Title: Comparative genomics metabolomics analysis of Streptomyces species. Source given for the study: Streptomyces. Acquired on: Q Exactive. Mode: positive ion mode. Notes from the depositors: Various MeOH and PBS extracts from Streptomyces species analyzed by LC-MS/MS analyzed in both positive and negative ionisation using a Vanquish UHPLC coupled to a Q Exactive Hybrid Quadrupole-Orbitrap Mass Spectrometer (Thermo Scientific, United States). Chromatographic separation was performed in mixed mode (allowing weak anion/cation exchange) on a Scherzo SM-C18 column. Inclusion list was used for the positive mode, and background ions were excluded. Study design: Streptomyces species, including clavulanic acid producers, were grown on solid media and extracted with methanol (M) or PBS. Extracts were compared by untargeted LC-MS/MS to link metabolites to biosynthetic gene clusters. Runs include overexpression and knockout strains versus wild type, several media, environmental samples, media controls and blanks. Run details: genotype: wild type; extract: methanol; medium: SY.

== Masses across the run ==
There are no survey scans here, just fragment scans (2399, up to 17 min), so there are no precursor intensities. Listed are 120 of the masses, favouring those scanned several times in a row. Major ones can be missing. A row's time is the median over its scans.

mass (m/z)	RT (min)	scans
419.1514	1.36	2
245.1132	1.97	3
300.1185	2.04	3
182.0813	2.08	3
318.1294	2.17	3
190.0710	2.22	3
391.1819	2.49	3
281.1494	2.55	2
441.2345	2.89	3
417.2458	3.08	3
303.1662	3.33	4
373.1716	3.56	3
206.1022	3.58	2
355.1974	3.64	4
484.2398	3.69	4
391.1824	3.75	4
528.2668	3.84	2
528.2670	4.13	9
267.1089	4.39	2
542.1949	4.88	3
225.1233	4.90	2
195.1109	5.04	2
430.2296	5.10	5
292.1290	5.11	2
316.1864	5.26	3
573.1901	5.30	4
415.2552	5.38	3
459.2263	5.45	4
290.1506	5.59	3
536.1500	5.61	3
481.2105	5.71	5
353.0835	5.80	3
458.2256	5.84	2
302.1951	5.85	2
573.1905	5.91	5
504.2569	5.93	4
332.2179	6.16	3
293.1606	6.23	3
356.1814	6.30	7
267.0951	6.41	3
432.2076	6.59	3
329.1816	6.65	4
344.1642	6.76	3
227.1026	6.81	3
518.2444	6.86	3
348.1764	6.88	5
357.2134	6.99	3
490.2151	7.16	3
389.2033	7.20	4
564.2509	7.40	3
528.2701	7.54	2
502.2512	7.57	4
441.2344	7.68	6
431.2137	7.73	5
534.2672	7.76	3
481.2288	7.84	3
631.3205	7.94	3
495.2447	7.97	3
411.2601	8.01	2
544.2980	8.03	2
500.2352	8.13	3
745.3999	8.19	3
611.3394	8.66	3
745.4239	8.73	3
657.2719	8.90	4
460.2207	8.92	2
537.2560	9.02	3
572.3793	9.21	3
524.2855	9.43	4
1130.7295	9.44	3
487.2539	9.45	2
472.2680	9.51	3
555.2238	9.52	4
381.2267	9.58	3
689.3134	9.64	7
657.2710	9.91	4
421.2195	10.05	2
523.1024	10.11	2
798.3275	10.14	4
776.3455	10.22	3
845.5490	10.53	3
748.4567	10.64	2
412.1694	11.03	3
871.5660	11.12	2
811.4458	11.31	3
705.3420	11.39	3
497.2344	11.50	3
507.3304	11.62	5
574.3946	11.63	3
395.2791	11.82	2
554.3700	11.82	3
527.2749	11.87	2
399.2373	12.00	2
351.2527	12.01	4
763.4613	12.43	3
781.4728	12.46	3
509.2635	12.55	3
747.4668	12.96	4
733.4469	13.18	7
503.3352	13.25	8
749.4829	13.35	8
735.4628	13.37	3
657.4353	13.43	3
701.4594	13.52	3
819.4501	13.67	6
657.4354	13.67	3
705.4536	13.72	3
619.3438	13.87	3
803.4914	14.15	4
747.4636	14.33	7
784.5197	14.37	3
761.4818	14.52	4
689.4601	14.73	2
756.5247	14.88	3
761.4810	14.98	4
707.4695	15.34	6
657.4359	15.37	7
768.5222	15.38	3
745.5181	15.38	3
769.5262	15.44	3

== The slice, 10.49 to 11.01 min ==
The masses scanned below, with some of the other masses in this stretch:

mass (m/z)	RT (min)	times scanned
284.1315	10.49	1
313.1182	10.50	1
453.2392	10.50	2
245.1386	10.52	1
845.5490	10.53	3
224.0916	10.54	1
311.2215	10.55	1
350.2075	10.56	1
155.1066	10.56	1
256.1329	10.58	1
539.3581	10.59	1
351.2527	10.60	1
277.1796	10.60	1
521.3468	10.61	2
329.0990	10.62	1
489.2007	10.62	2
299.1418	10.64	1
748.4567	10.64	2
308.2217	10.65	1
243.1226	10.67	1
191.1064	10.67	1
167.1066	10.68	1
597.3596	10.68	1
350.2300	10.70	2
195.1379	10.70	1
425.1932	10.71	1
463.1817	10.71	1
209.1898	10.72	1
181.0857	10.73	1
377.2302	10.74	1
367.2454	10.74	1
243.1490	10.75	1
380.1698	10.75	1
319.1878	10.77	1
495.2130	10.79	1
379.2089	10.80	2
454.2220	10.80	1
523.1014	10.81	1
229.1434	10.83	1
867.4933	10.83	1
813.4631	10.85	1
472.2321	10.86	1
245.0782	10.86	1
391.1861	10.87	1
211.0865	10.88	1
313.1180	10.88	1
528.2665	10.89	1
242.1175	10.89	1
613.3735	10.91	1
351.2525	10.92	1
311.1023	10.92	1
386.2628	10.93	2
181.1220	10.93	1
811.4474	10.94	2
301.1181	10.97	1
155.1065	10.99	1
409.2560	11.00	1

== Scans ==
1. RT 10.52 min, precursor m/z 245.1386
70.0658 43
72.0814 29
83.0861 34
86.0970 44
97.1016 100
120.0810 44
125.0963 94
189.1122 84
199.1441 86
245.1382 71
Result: Precursor loses C6H10O5 to 83.0861. Small ions: 125.0963 C8H13O+, 120.0810 C8H10N+, 97.1016 C7H13+, 86.0970 C5H12N+, 83.0861 C6H11+.

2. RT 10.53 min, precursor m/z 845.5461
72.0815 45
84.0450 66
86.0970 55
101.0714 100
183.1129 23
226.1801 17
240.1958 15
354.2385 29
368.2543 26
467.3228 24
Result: Tentative composition C43H73N8O9+.
Assigned peaks:
  72.0815 C4H10N+
  84.0450 C4H6NO+
  86.0970 C5H12N+
  101.0714 C4H9N2O+
  183.1129 C9H15N2O2+
  226.1801 C13H24NO2+
  240.1958 C14H26NO2+
  354.2385 C18H32N3O4+
  368.2543 C19H34N3O4+

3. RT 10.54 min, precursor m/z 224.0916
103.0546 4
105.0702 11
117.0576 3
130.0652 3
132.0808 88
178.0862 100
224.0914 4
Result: [M+H]+ of C11H13NO4; best candidate, uncertain: 2-(carboxymethylamino)-3-phenylpropanoic acid, O=C(O)CNC(Cc1ccccc1)C(=O)O. Likely class: Carboxylic acids and derivatives.
Assigned peaks:
  103.0546 C8H7+
  105.0702 C8H9+
  132.0808 C9H10N+
  178.0862 C10H12NO2+
  224.0914 C11H14NO4+ (precursor)
Possible structures for C11H13NO4 [M+H]+ (probability):
  2-(carboxymethylamino)-3-phenylpropanoic acid, O=C(O)CNC(Cc1ccccc1)C(=O)O 59%
  not listed 41%

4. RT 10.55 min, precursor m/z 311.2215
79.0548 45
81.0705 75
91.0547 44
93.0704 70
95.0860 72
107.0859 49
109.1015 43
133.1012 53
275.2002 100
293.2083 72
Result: Precursor loses 2 H2O to 275.2002. Small ions: 133.1012 C10H13+, 109.1015 C8H13+, 107.0859 C8H11+, 95.0860 C7H11+, 93.0704 C7H9+, 91.0547 C7H7+, 81.0705 C6H9+, 79.0548 C6H7+.

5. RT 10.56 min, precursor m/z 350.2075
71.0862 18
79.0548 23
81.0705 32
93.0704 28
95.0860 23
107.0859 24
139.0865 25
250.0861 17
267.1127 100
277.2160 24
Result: Tentative composition C18H28N3O4+. Another ion of the same compound would help confirm this.
Assigned peaks:
  71.0862 C5H11+
  79.0548 C6H7+
  81.0705 C6H9+
  93.0704 C7H9+
  95.0860 C7H11+
  107.0859 C8H11+
  139.0865 C7H11N2O+
  277.2160 C16H27N3O+•

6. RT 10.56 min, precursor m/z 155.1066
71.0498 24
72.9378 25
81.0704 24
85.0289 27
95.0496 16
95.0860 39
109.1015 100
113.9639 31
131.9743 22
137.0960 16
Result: Likely formula C9H14O2 ([M+H]+, ion C9H15O2+).
Assigned peaks:
  71.0498 C4H7O+
  81.0704 C6H9+
  85.0289 C4H5O2+
  95.0496 C6H7O+
  95.0860 C7H11+
  109.1015 C8H13+
  137.0960 C9H13O+
Possible structures for C9H14O2 [M+H]+ (probability):
  4-Oxo-2-nonenal, CCCCCC(=O)C=CC=O 8%
  5-pentyl-3H-furan-2-one, CCCCCC1=CCC(=O)O1 8%
  2-propan-2-ylcyclohexane-1,4-dione, CC(C)C1CC(=O)CCC1=O 3%
  not listed 81%

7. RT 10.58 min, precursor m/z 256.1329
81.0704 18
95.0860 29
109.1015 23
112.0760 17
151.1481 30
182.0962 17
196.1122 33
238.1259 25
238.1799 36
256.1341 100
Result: Likely formula C16H17NO2 ([M+H]+, ion C16H18NO2+).
Assigned peaks:
  81.0704 C6H9+
  95.0860 C7H11+
  109.1015 C8H13+
  112.0760 C6H10NO+
  182.0962 C13H12N+
  196.1122 C14H14N+
  256.1341 C16H18NO2+ (precursor)

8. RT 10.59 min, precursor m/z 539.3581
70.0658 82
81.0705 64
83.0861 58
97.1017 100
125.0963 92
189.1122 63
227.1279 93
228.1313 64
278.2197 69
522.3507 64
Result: Small ions: 125.0963 C8H13O+, 97.1017 C7H13+, 83.0861 C6H11+, 81.0705 C6H9+.

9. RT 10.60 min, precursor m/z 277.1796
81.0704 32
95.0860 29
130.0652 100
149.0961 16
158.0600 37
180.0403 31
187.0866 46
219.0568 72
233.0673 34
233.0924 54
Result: Tentative composition C17H25O3+. Some main peaks are unassigned, so the spectrum may be mixed.

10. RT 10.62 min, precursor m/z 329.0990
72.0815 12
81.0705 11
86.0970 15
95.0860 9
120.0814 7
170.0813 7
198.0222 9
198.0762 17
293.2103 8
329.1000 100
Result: Small ions: 170.0813 C8H12NO3+, 120.0814 C8H10N+, 95.0860 C7H11+, 86.0970 C5H12N+, 81.0705 C6H9+.

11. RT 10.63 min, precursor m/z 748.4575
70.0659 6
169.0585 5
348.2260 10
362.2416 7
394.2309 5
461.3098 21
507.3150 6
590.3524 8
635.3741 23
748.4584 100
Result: Tentative composition C35H63N7NaO9+.
Assigned peaks:
  70.0659 C4H8N+
  169.0585 C5H10N2NaO3+
  348.2260 C17H31N3NaO3+
  362.2416 C18H33N3NaO3+
  635.3741 C29H52N6NaO8+
  748.4584 C35H63N7NaO9+ (precursor)

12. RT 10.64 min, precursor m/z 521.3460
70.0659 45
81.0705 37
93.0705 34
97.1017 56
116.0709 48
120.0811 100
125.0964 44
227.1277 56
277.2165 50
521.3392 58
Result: Small ions: 125.0964 C8H13O+, 120.0811 C8H10N+, 116.0709 C5H10NO2+, 97.1017 C7H13+, 93.0705 C7H9+.

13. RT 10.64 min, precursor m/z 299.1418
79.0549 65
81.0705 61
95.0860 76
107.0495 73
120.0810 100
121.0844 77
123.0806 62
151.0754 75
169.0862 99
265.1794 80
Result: Small ions: 169.0862 C9H13O3+, 123.0806 C8H11O+, 120.0810 C8H10N+, 107.0495 C7H7O+, 95.0860 C7H11+, 81.0705 C6H9+.

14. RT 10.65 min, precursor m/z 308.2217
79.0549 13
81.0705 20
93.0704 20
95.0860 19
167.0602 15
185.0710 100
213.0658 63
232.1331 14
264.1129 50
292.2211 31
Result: Tentative composition C18H30NO3+. Some main peaks are unassigned, so the spectrum may be mixed.

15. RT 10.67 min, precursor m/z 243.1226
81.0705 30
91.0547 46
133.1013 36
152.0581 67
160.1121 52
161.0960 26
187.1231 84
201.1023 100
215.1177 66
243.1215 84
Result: Precursor loses C6H10O5 to 81.0705. Small ions: 160.1121 C11H14N+, 133.1013 C10H13+, 91.0547 C7H7+, 81.0705 C6H9+.

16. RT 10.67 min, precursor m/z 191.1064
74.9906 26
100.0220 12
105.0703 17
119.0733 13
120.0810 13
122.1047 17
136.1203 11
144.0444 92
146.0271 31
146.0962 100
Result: Small ions: 120.0810 C8H10N+, 105.0703 C8H9+.

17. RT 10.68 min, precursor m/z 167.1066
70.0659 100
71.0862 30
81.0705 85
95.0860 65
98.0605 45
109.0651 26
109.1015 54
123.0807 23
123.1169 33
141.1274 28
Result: Precursor loses CO2 to 123.1169. Small ions: 123.1169 C9H15+, 123.0807 C8H11O+, 109.1015 C8H13+, 109.0651 C7H9O+, 98.0605 C5H8NO+, 95.0860 C7H11+.

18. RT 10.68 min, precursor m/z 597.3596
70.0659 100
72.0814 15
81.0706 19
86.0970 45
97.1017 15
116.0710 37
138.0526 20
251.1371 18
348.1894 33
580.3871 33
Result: Small ions: 116.0710 C5H10NO2+, 97.1017 C7H13+, 86.0970 C5H12N+, 72.0814 C4H10N+.

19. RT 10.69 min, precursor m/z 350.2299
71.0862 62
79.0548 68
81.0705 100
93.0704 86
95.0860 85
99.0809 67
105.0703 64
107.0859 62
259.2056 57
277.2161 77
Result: Small ions: 107.0859 C8H11+, 105.0703 C8H9+, 99.0809 C6H11O+, 95.0860 C7H11+, 93.0704 C7H9+, 81.0705 C6H9+, 79.0548 C6H7+. Candidate ion formulas, none certain: C18H33NNaO4+, score 0.14.

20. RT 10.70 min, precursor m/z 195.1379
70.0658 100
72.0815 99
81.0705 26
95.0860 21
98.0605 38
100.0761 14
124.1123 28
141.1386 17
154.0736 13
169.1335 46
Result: Small ions: 141.1386 C8H17N2+, 124.1123 C8H14N+, 95.0860 C7H11+, 81.0705 C6H9+.

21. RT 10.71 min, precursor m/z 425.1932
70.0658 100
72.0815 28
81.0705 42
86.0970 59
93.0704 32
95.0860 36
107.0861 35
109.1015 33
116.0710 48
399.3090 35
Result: Small ions: 116.0710 C5H10NO2+, 109.1015 C8H13+, 107.0861 C8H11+, 95.0860 C7H11+, 93.0704 C7H9+, 86.0970 C5H12N+.

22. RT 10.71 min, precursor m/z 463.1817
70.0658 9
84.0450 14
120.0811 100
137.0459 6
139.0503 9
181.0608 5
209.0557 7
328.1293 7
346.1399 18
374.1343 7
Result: Small ions: 139.0503 C6H7N2O2+, 137.0459 C5H5N4O+, 120.0811 C8H10N+, 84.0450 C4H6NO+. Candidate ion formulas, none certain: C21H27N4O8+, score 0.14.

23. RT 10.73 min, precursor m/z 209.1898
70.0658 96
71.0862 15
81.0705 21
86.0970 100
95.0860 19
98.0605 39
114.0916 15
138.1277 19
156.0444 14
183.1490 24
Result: Small ions: 138.1277 C9H16N+, 95.0860 C7H11+, 81.0705 C6H9+.

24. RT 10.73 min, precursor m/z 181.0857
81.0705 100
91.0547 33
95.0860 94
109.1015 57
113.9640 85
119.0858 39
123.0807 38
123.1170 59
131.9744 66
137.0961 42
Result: Precursor loses CO2 to 137.0961, C3H2O3 to 95.0860. Small ions: 137.0961 C9H13O+, 123.0807 C8H11O+, 119.0858 C9H11+, 109.1015 C8H13+, 95.0860 C7H11+, 91.0547 C7H7+, 81.0705 C6H9+.

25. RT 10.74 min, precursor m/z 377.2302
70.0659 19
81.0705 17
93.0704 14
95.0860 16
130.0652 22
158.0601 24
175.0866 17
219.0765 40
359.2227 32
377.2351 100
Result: Small ions: 130.0652 C9H8N+, 95.0860 C7H11+, 93.0704 C7H9+.

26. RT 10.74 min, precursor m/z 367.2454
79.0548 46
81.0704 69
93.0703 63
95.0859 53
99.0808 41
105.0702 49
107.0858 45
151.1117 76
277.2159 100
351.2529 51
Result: Small ions: 151.1117 C10H15O+, 107.0858 C8H11+, 105.0702 C8H9+, 99.0808 C6H11O+, 95.0859 C7H11+, 93.0703 C7H9+, 81.0704 C6H9+, 79.0548 C6H7+.

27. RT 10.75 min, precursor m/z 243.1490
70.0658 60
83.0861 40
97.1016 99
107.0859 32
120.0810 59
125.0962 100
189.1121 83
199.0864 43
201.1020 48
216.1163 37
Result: Precursor loses C3H6 to 201.1020. Small ions: 120.0810 C8H10N+, 107.0859 C8H11+, 97.1016 C7H13+, 83.0861 C6H11+.

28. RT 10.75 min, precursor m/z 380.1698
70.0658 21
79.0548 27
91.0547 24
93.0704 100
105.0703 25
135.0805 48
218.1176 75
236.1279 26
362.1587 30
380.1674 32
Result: Likely formula C19H25NO7 ([M+H]+, ion C19H26NO7+).
Assigned peaks:
  70.0658 C4H8N+
  79.0548 C6H7+
  91.0547 C7H7+
  93.0704 C7H9+
  105.0703 C8H9+
  135.0805 C9H11O+
  218.1176 C13H16NO2+
  236.1279 C13H18NO3+
  380.1674 C19H26NO7+ (precursor)

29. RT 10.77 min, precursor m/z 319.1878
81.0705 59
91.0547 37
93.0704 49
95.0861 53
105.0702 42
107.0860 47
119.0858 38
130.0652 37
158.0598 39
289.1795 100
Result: Small ions: 130.0652 C9H8N+, 119.0858 C9H11+, 107.0860 C8H11+, 105.0702 C8H9+, 95.0861 C7H11+, 93.0704 C7H9+, 91.0547 C7H7+, 81.0705 C6H9+.

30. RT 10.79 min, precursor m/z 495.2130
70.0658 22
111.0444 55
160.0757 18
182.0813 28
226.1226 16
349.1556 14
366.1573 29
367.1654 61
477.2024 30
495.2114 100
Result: The ion is C27H31N2O7+.
Assigned peaks:
  70.0658 C4H8N+
  111.0444 C6H7O2+
  160.0757 C10H10NO+
  182.0813 C9H12NO3+
  226.1226 C15H16NO+
  349.1556 C21H21N2O3+
  366.1573 C21H22N2O4+•
  367.1654 C21H23N2O4+
  477.2024 C27H29N2O6+
  495.2114 C27H31N2O7+ (precursor)

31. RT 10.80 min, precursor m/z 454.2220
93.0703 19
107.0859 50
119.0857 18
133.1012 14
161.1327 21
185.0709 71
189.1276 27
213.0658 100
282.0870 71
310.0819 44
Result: The ion is C26H32NO6+. This scan alone may not settle the call.

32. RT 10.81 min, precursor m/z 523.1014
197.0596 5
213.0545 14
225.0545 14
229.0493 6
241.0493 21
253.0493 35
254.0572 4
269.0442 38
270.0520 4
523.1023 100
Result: Likely formula C30H18O9 ([M+H]+, ion C30H19O9+). Likely class: Isoflavonoids.
Assigned peaks:
  197.0596 C13H9O2+
  213.0545 C13H9O3+
  225.0545 C14H9O3+
  229.0493 C13H9O4+
  241.0493 C14H9O4+
  253.0493 C15H9O4+
  254.0572 C15H10O4+•
  269.0442 C15H9O5+
  270.0520 C15H10O5+•
  523.1023 C30H19O9+ (precursor)
Possible structures for C30H18O9 [M+H]+ (probability):
  O=c1c(-c2ccc(O)c(Oc3ccc(-c4coc5cc(O)cc(O)c5c4=O)cc3)c2)coc2cc(O)ccc12 10%
  O=c1c(-c2ccc(Oc3cc(-c4coc5cc(O)cc(O)c5c4=O)ccc3O)cc2)coc2cc(O)ccc12 9%
  not listed 81%

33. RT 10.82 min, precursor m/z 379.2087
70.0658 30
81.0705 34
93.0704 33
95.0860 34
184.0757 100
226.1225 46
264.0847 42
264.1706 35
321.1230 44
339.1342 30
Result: Small ions: 95.0860 C7H11+, 93.0704 C7H9+, 81.0705 C6H9+.

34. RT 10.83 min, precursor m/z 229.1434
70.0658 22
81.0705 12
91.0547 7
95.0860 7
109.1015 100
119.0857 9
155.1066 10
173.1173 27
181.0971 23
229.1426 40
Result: Small ions: 173.1173 C9H17O3+, 155.1066 C9H15O2+, 109.1015 C8H13+, 95.0860 C7H11+, 81.0705 C6H9+.

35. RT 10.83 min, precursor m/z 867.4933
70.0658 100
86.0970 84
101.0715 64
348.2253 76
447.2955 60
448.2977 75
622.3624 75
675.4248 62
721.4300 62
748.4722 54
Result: Small ions: 101.0715 C4H9N2O+, 86.0970 C5H12N+.

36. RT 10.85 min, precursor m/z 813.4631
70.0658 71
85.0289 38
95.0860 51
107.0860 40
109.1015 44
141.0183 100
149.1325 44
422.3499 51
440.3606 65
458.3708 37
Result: Small ions: 149.1325 C11H17+, 141.0183 C6H5O4+, 109.1015 C8H13+, 107.0860 C8H11+, 95.0860 C7H11+, 85.0289 C4H5O2+.

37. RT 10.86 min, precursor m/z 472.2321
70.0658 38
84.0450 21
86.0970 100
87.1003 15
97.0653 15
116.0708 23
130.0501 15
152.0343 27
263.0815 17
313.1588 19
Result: Tentative composition C26H34NO7+. Another ion of the same compound would help confirm this.
Assigned peaks:
  70.0658 C4H8N+
  84.0450 C4H6NO+
  86.0970 C5H12N+
  97.0653 C6H9O+
  116.0708 C5H10NO2+
  130.0501 C5H8NO3+
  152.0343 C7H6NO3+
  313.1588 C23H21O+

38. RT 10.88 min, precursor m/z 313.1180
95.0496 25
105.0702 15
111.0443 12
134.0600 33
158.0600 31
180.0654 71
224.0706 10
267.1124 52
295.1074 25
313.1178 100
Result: Likely formula C17H16N2O4 ([M+H]+, ion C17H17N2O4+).
Assigned peaks:
  95.0496 C6H7O+
  105.0702 C8H9+
  111.0443 C6H7O2+
  134.0600 C8H8NO+
  158.0600 C10H8NO+
  180.0654 C9H10NO3+
  224.0706 C14H10NO2+
  267.1124 C16H15N2O2+
  295.1074 C17H15N2O3+
  313.1178 C17H17N2O4+ (precursor)

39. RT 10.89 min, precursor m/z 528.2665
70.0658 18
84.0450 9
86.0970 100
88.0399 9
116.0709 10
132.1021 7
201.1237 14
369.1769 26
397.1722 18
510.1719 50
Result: Small ions: 132.1021 C6H14NO2+, 116.0709 C5H10NO2+, 88.0399 C3H6NO2+, 86.0970 C5H12N+, 84.0450 C4H6NO+.

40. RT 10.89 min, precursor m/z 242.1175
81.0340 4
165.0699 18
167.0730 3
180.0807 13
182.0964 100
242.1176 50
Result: Likely formula C15H15NO2 ([M+H]+, ion C15H16NO2+).
Assigned peaks:
  165.0699 C13H9+
  180.0807 C13H10N+
  182.0964 C13H12N+
  242.1176 C15H16NO2+ (precursor)

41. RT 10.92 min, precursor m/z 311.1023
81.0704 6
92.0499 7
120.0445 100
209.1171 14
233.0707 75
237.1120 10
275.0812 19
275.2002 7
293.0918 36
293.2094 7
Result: Tentative composition C17H15N2O4+.
Assigned peaks:
  81.0704 C6H9+
  92.0499 C6H6N+
  120.0445 C7H6NO+
  233.0707 C15H9N2O+
  275.0812 C17H11N2O2+
  293.0918 C17H13N2O3+

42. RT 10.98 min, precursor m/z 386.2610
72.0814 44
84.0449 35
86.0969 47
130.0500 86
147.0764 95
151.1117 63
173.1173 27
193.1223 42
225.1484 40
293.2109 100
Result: Small ions: 173.1173 C9H17O3+, 151.1117 C10H15O+, 147.0764 C5H11N2O3+, 130.0500 C5H8NO3+, 86.0969 C5H12N+, 84.0449 C4H6NO+.

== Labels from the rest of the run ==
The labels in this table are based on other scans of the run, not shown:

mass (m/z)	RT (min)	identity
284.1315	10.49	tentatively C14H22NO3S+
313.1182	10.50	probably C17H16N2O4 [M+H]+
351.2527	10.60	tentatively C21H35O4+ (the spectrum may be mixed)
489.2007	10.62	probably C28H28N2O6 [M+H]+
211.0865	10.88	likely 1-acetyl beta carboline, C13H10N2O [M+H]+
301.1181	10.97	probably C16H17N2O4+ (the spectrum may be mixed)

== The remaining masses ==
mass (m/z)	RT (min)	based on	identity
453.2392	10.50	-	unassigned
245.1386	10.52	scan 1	unassigned
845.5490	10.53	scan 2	tentatively C43H73N8O9+
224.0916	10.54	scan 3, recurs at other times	tentatively 2-(carboxymethylamino)-3-phenylpropanoic acid, C11H13NO4 [M+H]+ (perhaps background, or a peak's tail)
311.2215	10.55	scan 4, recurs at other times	unassigned (perhaps background, or a peak's tail)
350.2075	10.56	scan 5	tentatively C18H28N3O4+
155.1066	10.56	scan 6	probably C9H14O2 [M+H]+
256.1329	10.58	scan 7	probably C16H17NO2 [M+H]+
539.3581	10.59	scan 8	unassigned
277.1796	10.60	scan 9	tentatively C17H25O3+ (the spectrum may be mixed)
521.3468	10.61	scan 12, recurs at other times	unassigned (perhaps background, or a peak's tail)
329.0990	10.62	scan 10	unassigned
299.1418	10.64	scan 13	unassigned
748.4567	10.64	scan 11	tentatively C35H63N7NaO9+
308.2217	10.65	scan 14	tentatively C18H30NO3+ (the spectrum may be mixed)
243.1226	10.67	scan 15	unassigned
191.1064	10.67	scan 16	unassigned
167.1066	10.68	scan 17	unassigned
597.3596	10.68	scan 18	unassigned
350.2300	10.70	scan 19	unassigned
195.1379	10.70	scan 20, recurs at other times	unassigned (perhaps background, or a peak's tail)
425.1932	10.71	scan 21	unassigned
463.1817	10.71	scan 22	unassigned
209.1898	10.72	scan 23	unassigned
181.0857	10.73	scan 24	unassigned
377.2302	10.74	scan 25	unassigned
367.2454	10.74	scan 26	unassigned
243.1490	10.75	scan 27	unassigned
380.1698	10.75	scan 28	probably C19H25NO7 [M+H]+
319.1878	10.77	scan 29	unassigned
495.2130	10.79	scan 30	C27H31N2O7+
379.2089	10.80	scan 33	unassigned
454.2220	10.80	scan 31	probably C26H32NO6+
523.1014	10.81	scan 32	probably C30H18O9 [M+H]+
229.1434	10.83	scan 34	unassigned
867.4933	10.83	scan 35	unassigned
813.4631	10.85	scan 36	unassigned
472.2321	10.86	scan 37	tentatively C26H34NO7+
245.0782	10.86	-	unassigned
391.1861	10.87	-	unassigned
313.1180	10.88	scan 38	probably C17H16N2O4 [M+H]+
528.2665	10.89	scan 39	unassigned
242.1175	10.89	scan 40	probably C15H15NO2 [M+H]+
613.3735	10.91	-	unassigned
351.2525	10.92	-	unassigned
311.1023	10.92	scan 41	tentatively C17H15N2O4+
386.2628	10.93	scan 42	unassigned
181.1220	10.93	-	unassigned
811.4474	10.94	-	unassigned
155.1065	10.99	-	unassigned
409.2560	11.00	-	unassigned